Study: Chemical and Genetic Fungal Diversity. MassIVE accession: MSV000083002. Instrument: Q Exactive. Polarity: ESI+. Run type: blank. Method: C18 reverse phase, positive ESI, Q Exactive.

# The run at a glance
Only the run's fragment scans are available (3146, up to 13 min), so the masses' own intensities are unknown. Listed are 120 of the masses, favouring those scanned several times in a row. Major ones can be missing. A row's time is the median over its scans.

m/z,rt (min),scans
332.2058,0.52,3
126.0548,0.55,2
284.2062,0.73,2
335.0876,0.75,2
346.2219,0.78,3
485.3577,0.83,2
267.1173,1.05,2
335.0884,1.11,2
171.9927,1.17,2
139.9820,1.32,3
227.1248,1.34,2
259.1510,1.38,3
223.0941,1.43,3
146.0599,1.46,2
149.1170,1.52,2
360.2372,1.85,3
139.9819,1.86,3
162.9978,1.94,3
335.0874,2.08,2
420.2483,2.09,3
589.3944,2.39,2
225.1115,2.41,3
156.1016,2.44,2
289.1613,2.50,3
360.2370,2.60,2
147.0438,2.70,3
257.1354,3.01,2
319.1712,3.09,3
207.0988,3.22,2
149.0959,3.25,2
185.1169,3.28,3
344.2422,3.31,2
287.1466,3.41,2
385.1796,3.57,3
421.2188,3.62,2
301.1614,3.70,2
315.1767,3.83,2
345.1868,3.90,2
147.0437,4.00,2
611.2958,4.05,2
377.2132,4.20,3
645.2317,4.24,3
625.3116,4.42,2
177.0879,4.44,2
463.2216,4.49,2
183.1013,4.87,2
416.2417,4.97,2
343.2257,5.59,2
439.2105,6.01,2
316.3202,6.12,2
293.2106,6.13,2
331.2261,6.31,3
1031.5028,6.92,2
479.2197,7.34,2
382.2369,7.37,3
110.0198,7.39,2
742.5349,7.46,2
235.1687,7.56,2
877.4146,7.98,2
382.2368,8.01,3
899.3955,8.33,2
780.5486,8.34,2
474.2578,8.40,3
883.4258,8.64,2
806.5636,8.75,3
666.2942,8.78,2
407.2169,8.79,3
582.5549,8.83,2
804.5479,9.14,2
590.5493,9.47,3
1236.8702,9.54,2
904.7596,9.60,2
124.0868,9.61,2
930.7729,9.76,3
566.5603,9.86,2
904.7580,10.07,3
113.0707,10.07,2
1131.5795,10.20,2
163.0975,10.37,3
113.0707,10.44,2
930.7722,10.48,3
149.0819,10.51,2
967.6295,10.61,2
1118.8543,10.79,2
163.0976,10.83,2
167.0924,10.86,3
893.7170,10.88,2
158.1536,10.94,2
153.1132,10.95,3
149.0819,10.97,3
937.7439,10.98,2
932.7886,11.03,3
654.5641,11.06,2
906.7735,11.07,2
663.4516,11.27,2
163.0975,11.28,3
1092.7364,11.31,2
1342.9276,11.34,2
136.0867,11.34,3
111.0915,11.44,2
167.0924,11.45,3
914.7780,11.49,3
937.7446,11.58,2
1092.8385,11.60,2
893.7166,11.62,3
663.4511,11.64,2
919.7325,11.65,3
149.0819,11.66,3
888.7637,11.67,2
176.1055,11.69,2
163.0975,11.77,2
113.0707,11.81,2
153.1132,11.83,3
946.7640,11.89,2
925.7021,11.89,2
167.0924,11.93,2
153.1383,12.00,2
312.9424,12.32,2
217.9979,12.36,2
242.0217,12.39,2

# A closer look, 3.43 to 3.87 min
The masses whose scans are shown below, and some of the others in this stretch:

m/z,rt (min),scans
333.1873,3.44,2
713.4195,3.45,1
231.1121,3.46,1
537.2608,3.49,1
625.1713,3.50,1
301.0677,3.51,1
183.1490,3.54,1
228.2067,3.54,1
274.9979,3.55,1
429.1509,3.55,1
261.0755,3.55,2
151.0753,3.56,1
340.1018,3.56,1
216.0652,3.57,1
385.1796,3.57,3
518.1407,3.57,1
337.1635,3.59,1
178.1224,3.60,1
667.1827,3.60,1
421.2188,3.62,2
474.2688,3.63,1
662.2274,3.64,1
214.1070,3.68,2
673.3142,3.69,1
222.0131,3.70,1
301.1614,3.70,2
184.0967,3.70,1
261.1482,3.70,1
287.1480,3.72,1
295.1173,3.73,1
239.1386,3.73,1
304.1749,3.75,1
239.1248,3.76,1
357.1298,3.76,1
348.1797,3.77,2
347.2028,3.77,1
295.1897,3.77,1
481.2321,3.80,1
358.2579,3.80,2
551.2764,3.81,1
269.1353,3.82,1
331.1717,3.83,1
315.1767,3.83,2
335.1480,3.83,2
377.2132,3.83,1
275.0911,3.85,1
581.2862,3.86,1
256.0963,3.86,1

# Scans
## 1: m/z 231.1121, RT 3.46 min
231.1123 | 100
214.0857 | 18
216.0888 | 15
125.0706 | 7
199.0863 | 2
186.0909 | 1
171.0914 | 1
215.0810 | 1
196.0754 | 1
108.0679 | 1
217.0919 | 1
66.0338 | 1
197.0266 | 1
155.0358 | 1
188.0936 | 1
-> Likely formula C13H14N2O2 ([M+H]+, ion C13H15N2O2+). Estimated probability 0.97. Likely class: Organooxygen compounds.
Peaks: 231.1123 C13H15N2O2+ (precursor) | 216.0888 C12H12N2O2+• | 215.0810 C12H11N2O2+ (CH4 lost) | 214.0857 C13H12NO2+ (NH3 lost) | 199.0863 C12H11N2O+ (CH4O lost) | 196.0754 C13H10NO+ (H2O + NH3 lost) | 186.0909 C12H12NO+ (CH3NO lost) | 171.0914 C11H11N2+ (C2H4O2 lost) | 125.0706 C6H9N2O+ | 66.0338 C4H4N+

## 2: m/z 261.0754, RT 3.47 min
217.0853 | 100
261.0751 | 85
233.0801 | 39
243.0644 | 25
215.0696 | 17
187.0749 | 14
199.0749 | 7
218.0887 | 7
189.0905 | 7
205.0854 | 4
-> Ion formula C14H13O5+; adduct and structure open. Estimated probability 1.00.
Peaks: 261.0751 C14H13O5+ (precursor) | 243.0644 C14H11O4+ (H2O lost) | 233.0801 C13H13O4+ (CO lost) | 217.0853 C13H13O3+ (CO2 lost) | 215.0696 C13H11O3+ (CH2O2 lost) | 205.0854 C12H13O3+ (C2O2 lost) | 199.0749 C13H11O2+ (CH2O3 lost) | 189.0905 C12H13O2+ (C2O3 lost) | 187.0749 C12H11O2+ (C2H2O3 lost)

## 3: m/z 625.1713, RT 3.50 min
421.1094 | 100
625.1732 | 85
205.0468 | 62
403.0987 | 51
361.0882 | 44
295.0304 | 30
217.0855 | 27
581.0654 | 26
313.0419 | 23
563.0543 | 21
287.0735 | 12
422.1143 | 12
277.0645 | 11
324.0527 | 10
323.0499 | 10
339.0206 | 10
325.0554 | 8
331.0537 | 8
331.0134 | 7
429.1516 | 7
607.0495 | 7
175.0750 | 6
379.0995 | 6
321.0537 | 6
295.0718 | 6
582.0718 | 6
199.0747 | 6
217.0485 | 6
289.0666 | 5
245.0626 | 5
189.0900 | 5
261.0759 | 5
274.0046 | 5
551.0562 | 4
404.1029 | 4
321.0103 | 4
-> Likely formula C26H34O16 ([M+Na]+, ion C26H34NaO16+). A better scan would help confirm this. Estimated probability 0.73.
Peaks: 625.1732 C26H34NaO16+ (precursor) | 429.1516 C21H26NaO8+ | 421.1094 C18H22NaO10+ | 403.0987 C18H20NaO9+ | 379.0995 C16H20NaO9+ | 361.0882 C16H18NaO8+ | 331.0134 C8H11O14+ | 325.0554 C14H13O9+ | 287.0735 C10H16NaO8+ | 261.0759 C14H13O5+ | 245.0626 C8H14NaO7+ | 217.0855 C13H13O3+ | 217.0485 C12H9O4+ | 205.0468 C9H10NaO4+ | 199.0747 C13H11O2+ | 189.0900 C12H13O2+ | 175.0750 C11H11O2+

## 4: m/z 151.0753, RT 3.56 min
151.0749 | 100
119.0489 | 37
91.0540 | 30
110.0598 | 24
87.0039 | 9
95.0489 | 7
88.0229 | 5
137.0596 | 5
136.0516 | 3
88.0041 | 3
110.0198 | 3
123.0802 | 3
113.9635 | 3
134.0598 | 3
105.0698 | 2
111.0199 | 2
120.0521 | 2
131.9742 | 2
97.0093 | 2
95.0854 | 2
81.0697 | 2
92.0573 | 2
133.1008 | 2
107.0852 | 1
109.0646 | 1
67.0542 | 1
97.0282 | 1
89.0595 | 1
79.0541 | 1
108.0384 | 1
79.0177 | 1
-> Ion formula C9H11O2+; adduct and structure open. Estimated probability 0.91.
Chance of each structure: 2-Methoxy-4-vinylphenol, C=Cc1ccc(O)c(OC)c1 as [M+H]+: 8% | 4-(1-hydroxyethyl)-2-methoxyphenol, COc1cc(C(C)O)ccc1O as [M+H-H2O]+: 5% | not listed: 87%
Peaks: 151.0749 C9H11O2+ (precursor) | 137.0596 C8H9O2+ (CH2 lost) | 123.0802 C8H11O+ (CO lost) | 119.0489 C8H7O+ (CH4O lost) | 107.0852 C8H11+ (CO2 lost) | 105.0698 C8H9+ (CH2O2 lost) | 95.0854 C7H11+ (C2O2 lost) | 95.0489 C6H7O+ (C3H4O lost) | 91.0540 C7H7+ (C2H4O2 lost) | 81.0697 C6H9+ (C3H2O2 lost)

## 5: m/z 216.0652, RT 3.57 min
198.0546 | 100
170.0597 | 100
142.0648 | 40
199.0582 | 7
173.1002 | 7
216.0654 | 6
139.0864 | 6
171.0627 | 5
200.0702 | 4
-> Likely formula C12H9NO3 ([M+H]+, ion C12H10NO3+). Estimated probability 0.93.
Peaks: 216.0654 C12H10NO3+ (precursor) | 198.0546 C12H8NO2+ (H2O lost) | 170.0597 C11H8NO+ (CH2O2 lost) | 142.0648 C10H8N+ (C2H2O3 lost)

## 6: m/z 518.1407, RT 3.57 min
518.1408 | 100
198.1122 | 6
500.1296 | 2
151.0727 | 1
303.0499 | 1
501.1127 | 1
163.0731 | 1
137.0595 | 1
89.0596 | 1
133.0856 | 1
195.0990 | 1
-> Ion formula C26H25NNaO9+; adduct and structure open. This ion alone may not settle the call. Estimated probability 0.91.
Peaks: 518.1408 C26H25NNaO9+ (precursor) | 500.1296 C26H23NNaO8+ (H2O lost) | 303.0499 C15H11O7+ | 198.1122 C10H16NO3+ | 195.0990 C9H16NaO3+ | 163.0731 C8H12NaO2+ | 151.0727 C7H12NaO2+ | 137.0595 C8H9O2+ | 133.0856 C6H13O3+ | 89.0596 C4H9O2+

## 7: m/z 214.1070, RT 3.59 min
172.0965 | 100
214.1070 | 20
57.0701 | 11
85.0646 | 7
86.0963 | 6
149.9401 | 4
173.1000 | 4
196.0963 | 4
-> Ion formula C10H16NO4+; adduct and structure open. Estimated probability 1.00.
Peaks: 214.1070 C10H16NO4+ (precursor) | 172.0965 C8H14NO3+ (C2H2O lost) | 86.0963 C5H12N+ | 85.0646 C5H9O+ | 57.0701 C4H9+

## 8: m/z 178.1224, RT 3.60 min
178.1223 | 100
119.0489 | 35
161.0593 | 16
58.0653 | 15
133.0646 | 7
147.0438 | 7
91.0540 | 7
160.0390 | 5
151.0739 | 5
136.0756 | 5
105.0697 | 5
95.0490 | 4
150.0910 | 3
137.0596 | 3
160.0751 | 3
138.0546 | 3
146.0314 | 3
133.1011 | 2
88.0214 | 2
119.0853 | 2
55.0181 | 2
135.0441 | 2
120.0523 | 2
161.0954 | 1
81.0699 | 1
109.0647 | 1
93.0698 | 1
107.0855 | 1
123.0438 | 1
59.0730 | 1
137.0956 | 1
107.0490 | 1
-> Ion formula C11H16NO+; adduct and structure open. Estimated probability 0.96.
Chance of each structure for C11H16NO [M]+: (2-formylphenyl)methyl-trimethylazanium, C[N+](C)(C)Cc1ccccc1C=O: 25% | trimethyl(phenacyl)azanium, C[N+](C)(C)CC(=O)c1ccccc1: 4% | (3-formylphenyl)methyl-trimethylazanium, C[N+](C)(C)Cc1cccc(C=O)c1: 3% | not listed: 68%
Peaks: 178.1223 C11H16NO+ (precursor) | 161.0954 C11H13O+ (NH3 lost) | 150.0910 C9H12NO+ (C2H4 lost) | 136.0756 C8H10NO+ (C3H6 lost) | 133.1011 C10H13+ (CH3NO lost) | 133.0646 C9H9O+ (C2H7N lost) | 119.0853 C9H11+ (C2H5NO lost) | 119.0489 C8H7O+ (C3H9N lost) | 105.0697 C8H9+ (C3H7NO lost) | 95.0490 C6H7O+ (C5H9N lost) | 91.0540 C7H7+ (C4H9NO lost) | 58.0653 C3H8N+ | 55.0181 C3H3O+

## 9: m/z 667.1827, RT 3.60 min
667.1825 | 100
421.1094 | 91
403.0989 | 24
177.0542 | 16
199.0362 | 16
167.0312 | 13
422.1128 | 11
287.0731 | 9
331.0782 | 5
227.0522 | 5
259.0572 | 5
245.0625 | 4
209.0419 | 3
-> Tentatively COc1cc(C=CC(=O)OC2C(O)C(CO)OC2(COC(C)=O)OC2OC(COC(C)=O)C(O)C(O)C2OC(C)=O)ccc1O or a related isomer (C28H36O17, [M+Na]+). Estimated probability 0.52. Likely class: Carboxylic acids and derivatives.
Peaks: 667.1825 C28H36NaO17+ (precursor) | 421.1094 C18H22NaO10+ | 403.0989 C18H20NaO9+ | 331.0782 C15H16NaO7+ | 287.0731 C10H16NaO8+ | 259.0572 C12H12NaO5+ | 245.0625 C8H14NaO7+ | 227.0522 C8H12NaO6+ | 199.0362 C10H8NaO3+ | 177.0542 C10H9O3+ | 167.0312 C6H8NaO4+

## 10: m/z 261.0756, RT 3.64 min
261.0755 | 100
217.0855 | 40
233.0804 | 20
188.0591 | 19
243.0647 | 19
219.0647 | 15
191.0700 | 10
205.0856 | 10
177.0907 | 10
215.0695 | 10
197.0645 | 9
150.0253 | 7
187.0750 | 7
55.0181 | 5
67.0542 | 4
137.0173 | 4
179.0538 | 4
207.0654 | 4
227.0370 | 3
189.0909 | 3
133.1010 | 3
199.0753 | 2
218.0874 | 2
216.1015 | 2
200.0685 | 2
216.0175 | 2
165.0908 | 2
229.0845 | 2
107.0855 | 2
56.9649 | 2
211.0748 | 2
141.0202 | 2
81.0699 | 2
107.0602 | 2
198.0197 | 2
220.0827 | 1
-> Ion formula C14H13O5+; adduct and structure open. Estimated probability 0.98.
Peaks: 261.0755 C14H13O5+ (precursor) | 243.0647 C14H11O4+ (H2O lost) | 233.0804 C13H13O4+ (CO lost) | 219.0647 C12H11O4+ (C2H2O lost) | 217.0855 C13H13O3+ (CO2 lost) | 215.0695 C13H11O3+ (CH2O2 lost) | 207.0654 C11H11O4+ (C3H2O lost) | 205.0856 C12H13O3+ (C2O2 lost) | 199.0753 C13H11O2+ (CH2O3 lost) | 191.0700 C11H11O3+ (C3H2O2 lost) | 189.0909 C12H13O2+ (C2O3 lost) | 187.0750 C12H11O2+ (C2H2O3 lost) | 177.0907 C11H13O2+ (C3O3 lost) | 67.0542 C5H7+ | 55.0181 C3H3O+

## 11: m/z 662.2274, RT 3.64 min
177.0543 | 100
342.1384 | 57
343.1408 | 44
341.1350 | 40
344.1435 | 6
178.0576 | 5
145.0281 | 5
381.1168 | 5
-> Appears at about the same time as scan 9, and together they fit one molecule, C28H36O17, as [M+Na]+ there and [M+NH4]+ here. So this ion is probably C28H40NO17+.
Peaks: 381.1168 C18H21O9+ | 343.1408 C19H21NO5+• | 342.1384 C12H24NO10+ | 177.0543 C10H9O3+ | 145.0281 C9H5O2+

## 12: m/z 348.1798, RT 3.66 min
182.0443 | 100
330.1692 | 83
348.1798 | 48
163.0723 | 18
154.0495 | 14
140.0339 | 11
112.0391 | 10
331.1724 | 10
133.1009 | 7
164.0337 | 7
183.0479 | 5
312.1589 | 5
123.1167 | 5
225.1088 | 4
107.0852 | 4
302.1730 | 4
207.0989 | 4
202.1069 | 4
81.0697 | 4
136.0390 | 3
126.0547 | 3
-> Likely formula C19H25NO5 ([M+H]+, ion C19H26NO5+). Estimated probability 0.98.
Peaks: 348.1798 C19H26NO5+ (precursor) | 330.1692 C19H24NO4+ (H2O lost) | 312.1589 C19H22NO3+ (2 H2O lost) | 182.0443 C8H8NO4+ | 164.0337 C8H6NO3+ | 154.0495 C7H8NO3+ | 140.0339 C6H6NO3+ | 133.1009 C10H13+ | 123.1167 C9H15+ | 112.0391 C5H6NO2+ | 107.0852 C8H11+

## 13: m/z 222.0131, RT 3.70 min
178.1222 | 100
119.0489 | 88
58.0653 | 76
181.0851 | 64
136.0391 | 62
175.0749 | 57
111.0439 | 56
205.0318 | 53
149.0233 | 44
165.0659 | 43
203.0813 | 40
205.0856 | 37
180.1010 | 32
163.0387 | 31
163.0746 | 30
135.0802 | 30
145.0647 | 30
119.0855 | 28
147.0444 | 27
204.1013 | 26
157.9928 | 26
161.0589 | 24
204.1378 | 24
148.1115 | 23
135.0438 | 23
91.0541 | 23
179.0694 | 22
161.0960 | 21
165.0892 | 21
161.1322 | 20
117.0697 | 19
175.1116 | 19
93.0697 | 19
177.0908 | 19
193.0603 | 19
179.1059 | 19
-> Formula: undetermined. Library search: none.

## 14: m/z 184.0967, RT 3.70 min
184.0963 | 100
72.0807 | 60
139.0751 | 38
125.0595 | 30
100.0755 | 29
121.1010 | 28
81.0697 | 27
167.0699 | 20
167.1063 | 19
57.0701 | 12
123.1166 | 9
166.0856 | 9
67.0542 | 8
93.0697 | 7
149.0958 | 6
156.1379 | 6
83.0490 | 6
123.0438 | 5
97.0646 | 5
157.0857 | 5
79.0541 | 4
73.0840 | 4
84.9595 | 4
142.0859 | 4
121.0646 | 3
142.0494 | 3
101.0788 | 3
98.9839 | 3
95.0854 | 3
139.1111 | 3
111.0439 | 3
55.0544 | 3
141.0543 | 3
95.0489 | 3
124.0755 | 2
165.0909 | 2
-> Ion formula C9H14NO3+; adduct and structure open. Estimated probability 1.00.
Peaks: 184.0963 C9H14NO3+ (precursor) | 167.0699 C9H11O3+ (NH3 lost) | 166.0856 C9H12NO2+ (H2O lost) | 157.0857 C8H13O3+ (HCN lost) | 142.0859 C7H12NO2+ (C2H2O lost) | 142.0494 C6H8NO3+ (C3H6 lost) | 141.0543 C7H9O3+ (C2H5N lost) | 139.0751 C8H11O2+ (CH3NO lost) | 125.0595 C7H9O2+ (C2H5NO lost) | 124.0755 C7H10NO+ (C2H4O2 lost) | 123.0438 C7H7O2+ (C2H7NO lost) | 121.0646 C8H9O+ (CH5NO2 lost) | 111.0439 C6H7O2+ (C3H7NO lost) | 100.0755 C5H10NO+ (C4H4O2 lost) | 97.0646 C6H9O+ (C3H5NO2 lost) | 95.0854 C7H11+ (C2H3NO3 lost) | 95.0489 C6H7O+ (C3H7NO2 lost) | 93.0697 C7H9+ (C2H5NO3 lost) | 83.0490 C5H7O+ | 81.0697 C6H9+ | 79.0541 C6H7+ | 72.0807 C4H10N+ | 67.0542 C5H7+ | 57.0701 C4H9+ | 55.0544 C4H7+

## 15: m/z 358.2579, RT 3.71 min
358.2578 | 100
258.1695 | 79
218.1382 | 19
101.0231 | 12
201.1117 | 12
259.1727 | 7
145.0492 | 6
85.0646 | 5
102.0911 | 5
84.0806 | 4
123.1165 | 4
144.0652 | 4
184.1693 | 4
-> Likely formula C19H35NO5 ([M+H]+, ion C19H36NO5+). Estimated probability 0.99.
Chance of each structure for C19H35NO5 [M+H]+: CCCCOC(=O)CCC(=O)OCCN1C(C)(C)CC(O)CC1(C)C (in silico): 20% | CC(C)COC(=O)CCC(=O)OCCN1C(C)(C)CC(O)CC1(C)C (in silico): 3% | not listed: 77%
Peaks: 358.2578 C19H36NO5+ (precursor) | 258.1695 C13H24NO4+ | 218.1382 C10H20NO4+ | 201.1117 C10H17O4+ | 184.1693 C11H22NO+ | 145.0492 C6H9O4+ | 144.0652 C6H10NO3+ | 123.1165 C9H15+ | 102.0911 C5H12NO+ | 101.0231 C4H5O3+ | 85.0646 C5H9O+ | 84.0806 C5H10N+

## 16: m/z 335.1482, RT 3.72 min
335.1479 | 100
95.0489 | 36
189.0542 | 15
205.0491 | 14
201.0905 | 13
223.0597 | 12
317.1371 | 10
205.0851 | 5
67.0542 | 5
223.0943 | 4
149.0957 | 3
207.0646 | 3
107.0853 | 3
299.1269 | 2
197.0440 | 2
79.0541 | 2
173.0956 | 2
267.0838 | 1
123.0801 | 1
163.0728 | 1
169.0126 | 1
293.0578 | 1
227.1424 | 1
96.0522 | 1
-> Likely formula C18H22O6 ([M+H]+, ion C18H23O6+). Estimated probability 0.80.
Peaks: 335.1479 C18H23O6+ (precursor) | 317.1371 C18H21O5+ (H2O lost) | 299.1269 C18H19O4+ (2 H2O lost) | 223.0597 C11H11O5+ | 207.0646 C11H11O4+ | 205.0851 C12H13O3+ | 205.0491 C11H9O4+ | 201.0905 C13H13O2+ | 197.0440 C9H9O5+ | 189.0542 C11H9O3+ | 173.0956 C12H13O+ | 149.0957 C10H13O+ | 123.0801 C8H11O+ | 107.0853 C8H11+ | 95.0489 C6H7O+ | 79.0541 C6H7+ | 67.0542 C5H7+

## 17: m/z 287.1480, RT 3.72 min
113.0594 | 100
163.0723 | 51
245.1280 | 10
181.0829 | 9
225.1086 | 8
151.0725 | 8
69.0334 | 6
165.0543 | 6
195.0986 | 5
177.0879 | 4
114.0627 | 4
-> Ion formula C14H23O6+; adduct and structure open. This ion alone may not settle the call. Estimated probability 0.90.
Peaks: 113.0594 C6H9O2+ | 69.0334 C4H5O+

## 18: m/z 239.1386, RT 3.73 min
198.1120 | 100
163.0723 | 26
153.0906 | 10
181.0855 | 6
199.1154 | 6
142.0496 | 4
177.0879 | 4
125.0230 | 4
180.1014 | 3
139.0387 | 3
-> Best ion formula, uncertain: C12H19N2O3+. Estimated probability 0.87.
Peaks: 198.1120 C10H16NO3+ (C2H3N lost) | 181.0855 C10H13O3+ (C2H6N2 lost) | 153.0906 C9H13O2+ (C3H6N2O lost) | 142.0496 C6H8NO3+ (C6H11N lost)

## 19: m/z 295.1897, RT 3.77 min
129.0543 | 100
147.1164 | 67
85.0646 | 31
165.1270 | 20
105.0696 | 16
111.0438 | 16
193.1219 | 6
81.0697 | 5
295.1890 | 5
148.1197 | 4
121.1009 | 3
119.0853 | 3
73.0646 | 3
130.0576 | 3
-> Likely formula C17H26O4 ([M+H]+, ion C17H27O4+). Estimated probability 0.84.
Peaks: 295.1890 C17H27O4+ (precursor) | 193.1219 C12H17O2+ | 165.1270 C11H17O+ | 147.1164 C11H15+ | 129.0543 C6H9O3+ | 111.0438 C6H7O2+ | 105.0696 C8H9+ | 85.0646 C5H9O+ | 81.0697 C6H9+

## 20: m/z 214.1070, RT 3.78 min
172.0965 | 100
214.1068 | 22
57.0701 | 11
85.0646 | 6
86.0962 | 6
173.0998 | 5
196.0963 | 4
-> Ion formula C10H16NO4+; adduct and structure open. Estimated probability 1.00.
Peaks: 214.1068 C10H16NO4+ (precursor) | 172.0965 C8H14NO3+ (C2H2O lost) | 86.0962 C5H12N+ | 85.0646 C5H9O+ | 57.0701 C4H9+

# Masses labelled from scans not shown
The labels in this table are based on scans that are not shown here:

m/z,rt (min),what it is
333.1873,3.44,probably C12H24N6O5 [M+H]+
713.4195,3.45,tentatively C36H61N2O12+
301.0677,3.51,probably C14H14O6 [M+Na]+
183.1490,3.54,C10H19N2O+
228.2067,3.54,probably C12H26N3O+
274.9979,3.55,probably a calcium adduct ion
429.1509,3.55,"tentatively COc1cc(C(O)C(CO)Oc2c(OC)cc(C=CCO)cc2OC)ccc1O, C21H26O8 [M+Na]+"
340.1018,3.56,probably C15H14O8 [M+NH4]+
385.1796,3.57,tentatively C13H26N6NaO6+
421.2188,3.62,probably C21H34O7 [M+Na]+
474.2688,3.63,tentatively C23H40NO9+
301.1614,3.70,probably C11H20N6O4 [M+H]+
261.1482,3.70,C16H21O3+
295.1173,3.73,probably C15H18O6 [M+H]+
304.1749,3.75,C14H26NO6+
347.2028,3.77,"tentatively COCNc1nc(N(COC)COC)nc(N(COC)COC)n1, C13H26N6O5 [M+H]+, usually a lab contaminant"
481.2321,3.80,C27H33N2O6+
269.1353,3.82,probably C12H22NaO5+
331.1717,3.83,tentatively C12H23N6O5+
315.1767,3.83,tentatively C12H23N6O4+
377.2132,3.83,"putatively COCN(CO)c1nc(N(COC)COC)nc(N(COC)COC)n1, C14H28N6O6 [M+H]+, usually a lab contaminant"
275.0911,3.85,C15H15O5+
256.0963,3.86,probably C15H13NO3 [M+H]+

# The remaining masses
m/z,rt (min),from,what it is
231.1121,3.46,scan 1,probably C13H14N2O2 [M+H]+
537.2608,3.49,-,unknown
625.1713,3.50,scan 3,probably C26H34O16 [M+Na]+
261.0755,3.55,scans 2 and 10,C14H13O5+
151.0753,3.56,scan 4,C9H11O2+
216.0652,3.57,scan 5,probably C12H9NO3 [M+H]+
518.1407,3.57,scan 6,probably C26H25NNaO9+
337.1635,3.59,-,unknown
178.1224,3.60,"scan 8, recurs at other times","C11H16NO+ (perhaps background, or a peak's tail)"
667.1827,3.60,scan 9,"tentatively COc1cc(C=CC(=O)OC2C(O)C(CO)OC2(COC(C)=O)OC2OC(COC(C)=O)C(O)C(O)C2OC(C)=O)ccc1O or an isomer, C28H36O17 [M+Na]+"
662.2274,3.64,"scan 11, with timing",probably [M+NH4]+ of the molecule that gives 667.1827 (C28H36O17)
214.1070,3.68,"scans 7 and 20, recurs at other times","C10H16NO4+ (perhaps background, or a peak's tail)"
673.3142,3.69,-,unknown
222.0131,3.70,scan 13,unknown
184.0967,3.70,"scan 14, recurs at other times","C9H14NO3+ (perhaps background, or a peak's tail)"
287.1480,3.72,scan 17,probably C14H23O6+
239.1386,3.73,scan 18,tentatively C12H19N2O3+
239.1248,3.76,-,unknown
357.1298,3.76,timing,probably [M+Na]+ of the molecule that gives 335.1480 (C18H22O6)
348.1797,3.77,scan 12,probably C19H25NO5 [M+H]+
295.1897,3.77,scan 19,probably C17H26O4 [M+H]+
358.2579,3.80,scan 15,probably C19H35NO5 [M+H]+
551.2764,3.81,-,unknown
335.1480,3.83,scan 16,probably C18H22O6 [M+H]+
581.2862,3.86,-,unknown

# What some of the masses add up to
- At 3.60 min, 2 masses probably come from one molecule, tentatively COc1cc(C=CC(=O)OC2C(O)C(CO)OC2(COC(C)=O)OC2OC(COC(C)=O)C(O)C(O)C2OC(C)=O)ccc1O or an isomer (C28H36O17): 667.1827 [M+Na]+ and 662.2274 [M+NH4]+.
- At 3.83 min, 2 masses probably come from one molecule, C18H22O6: 335.1480 [M+H]+ and 357.1298 [M+Na]+.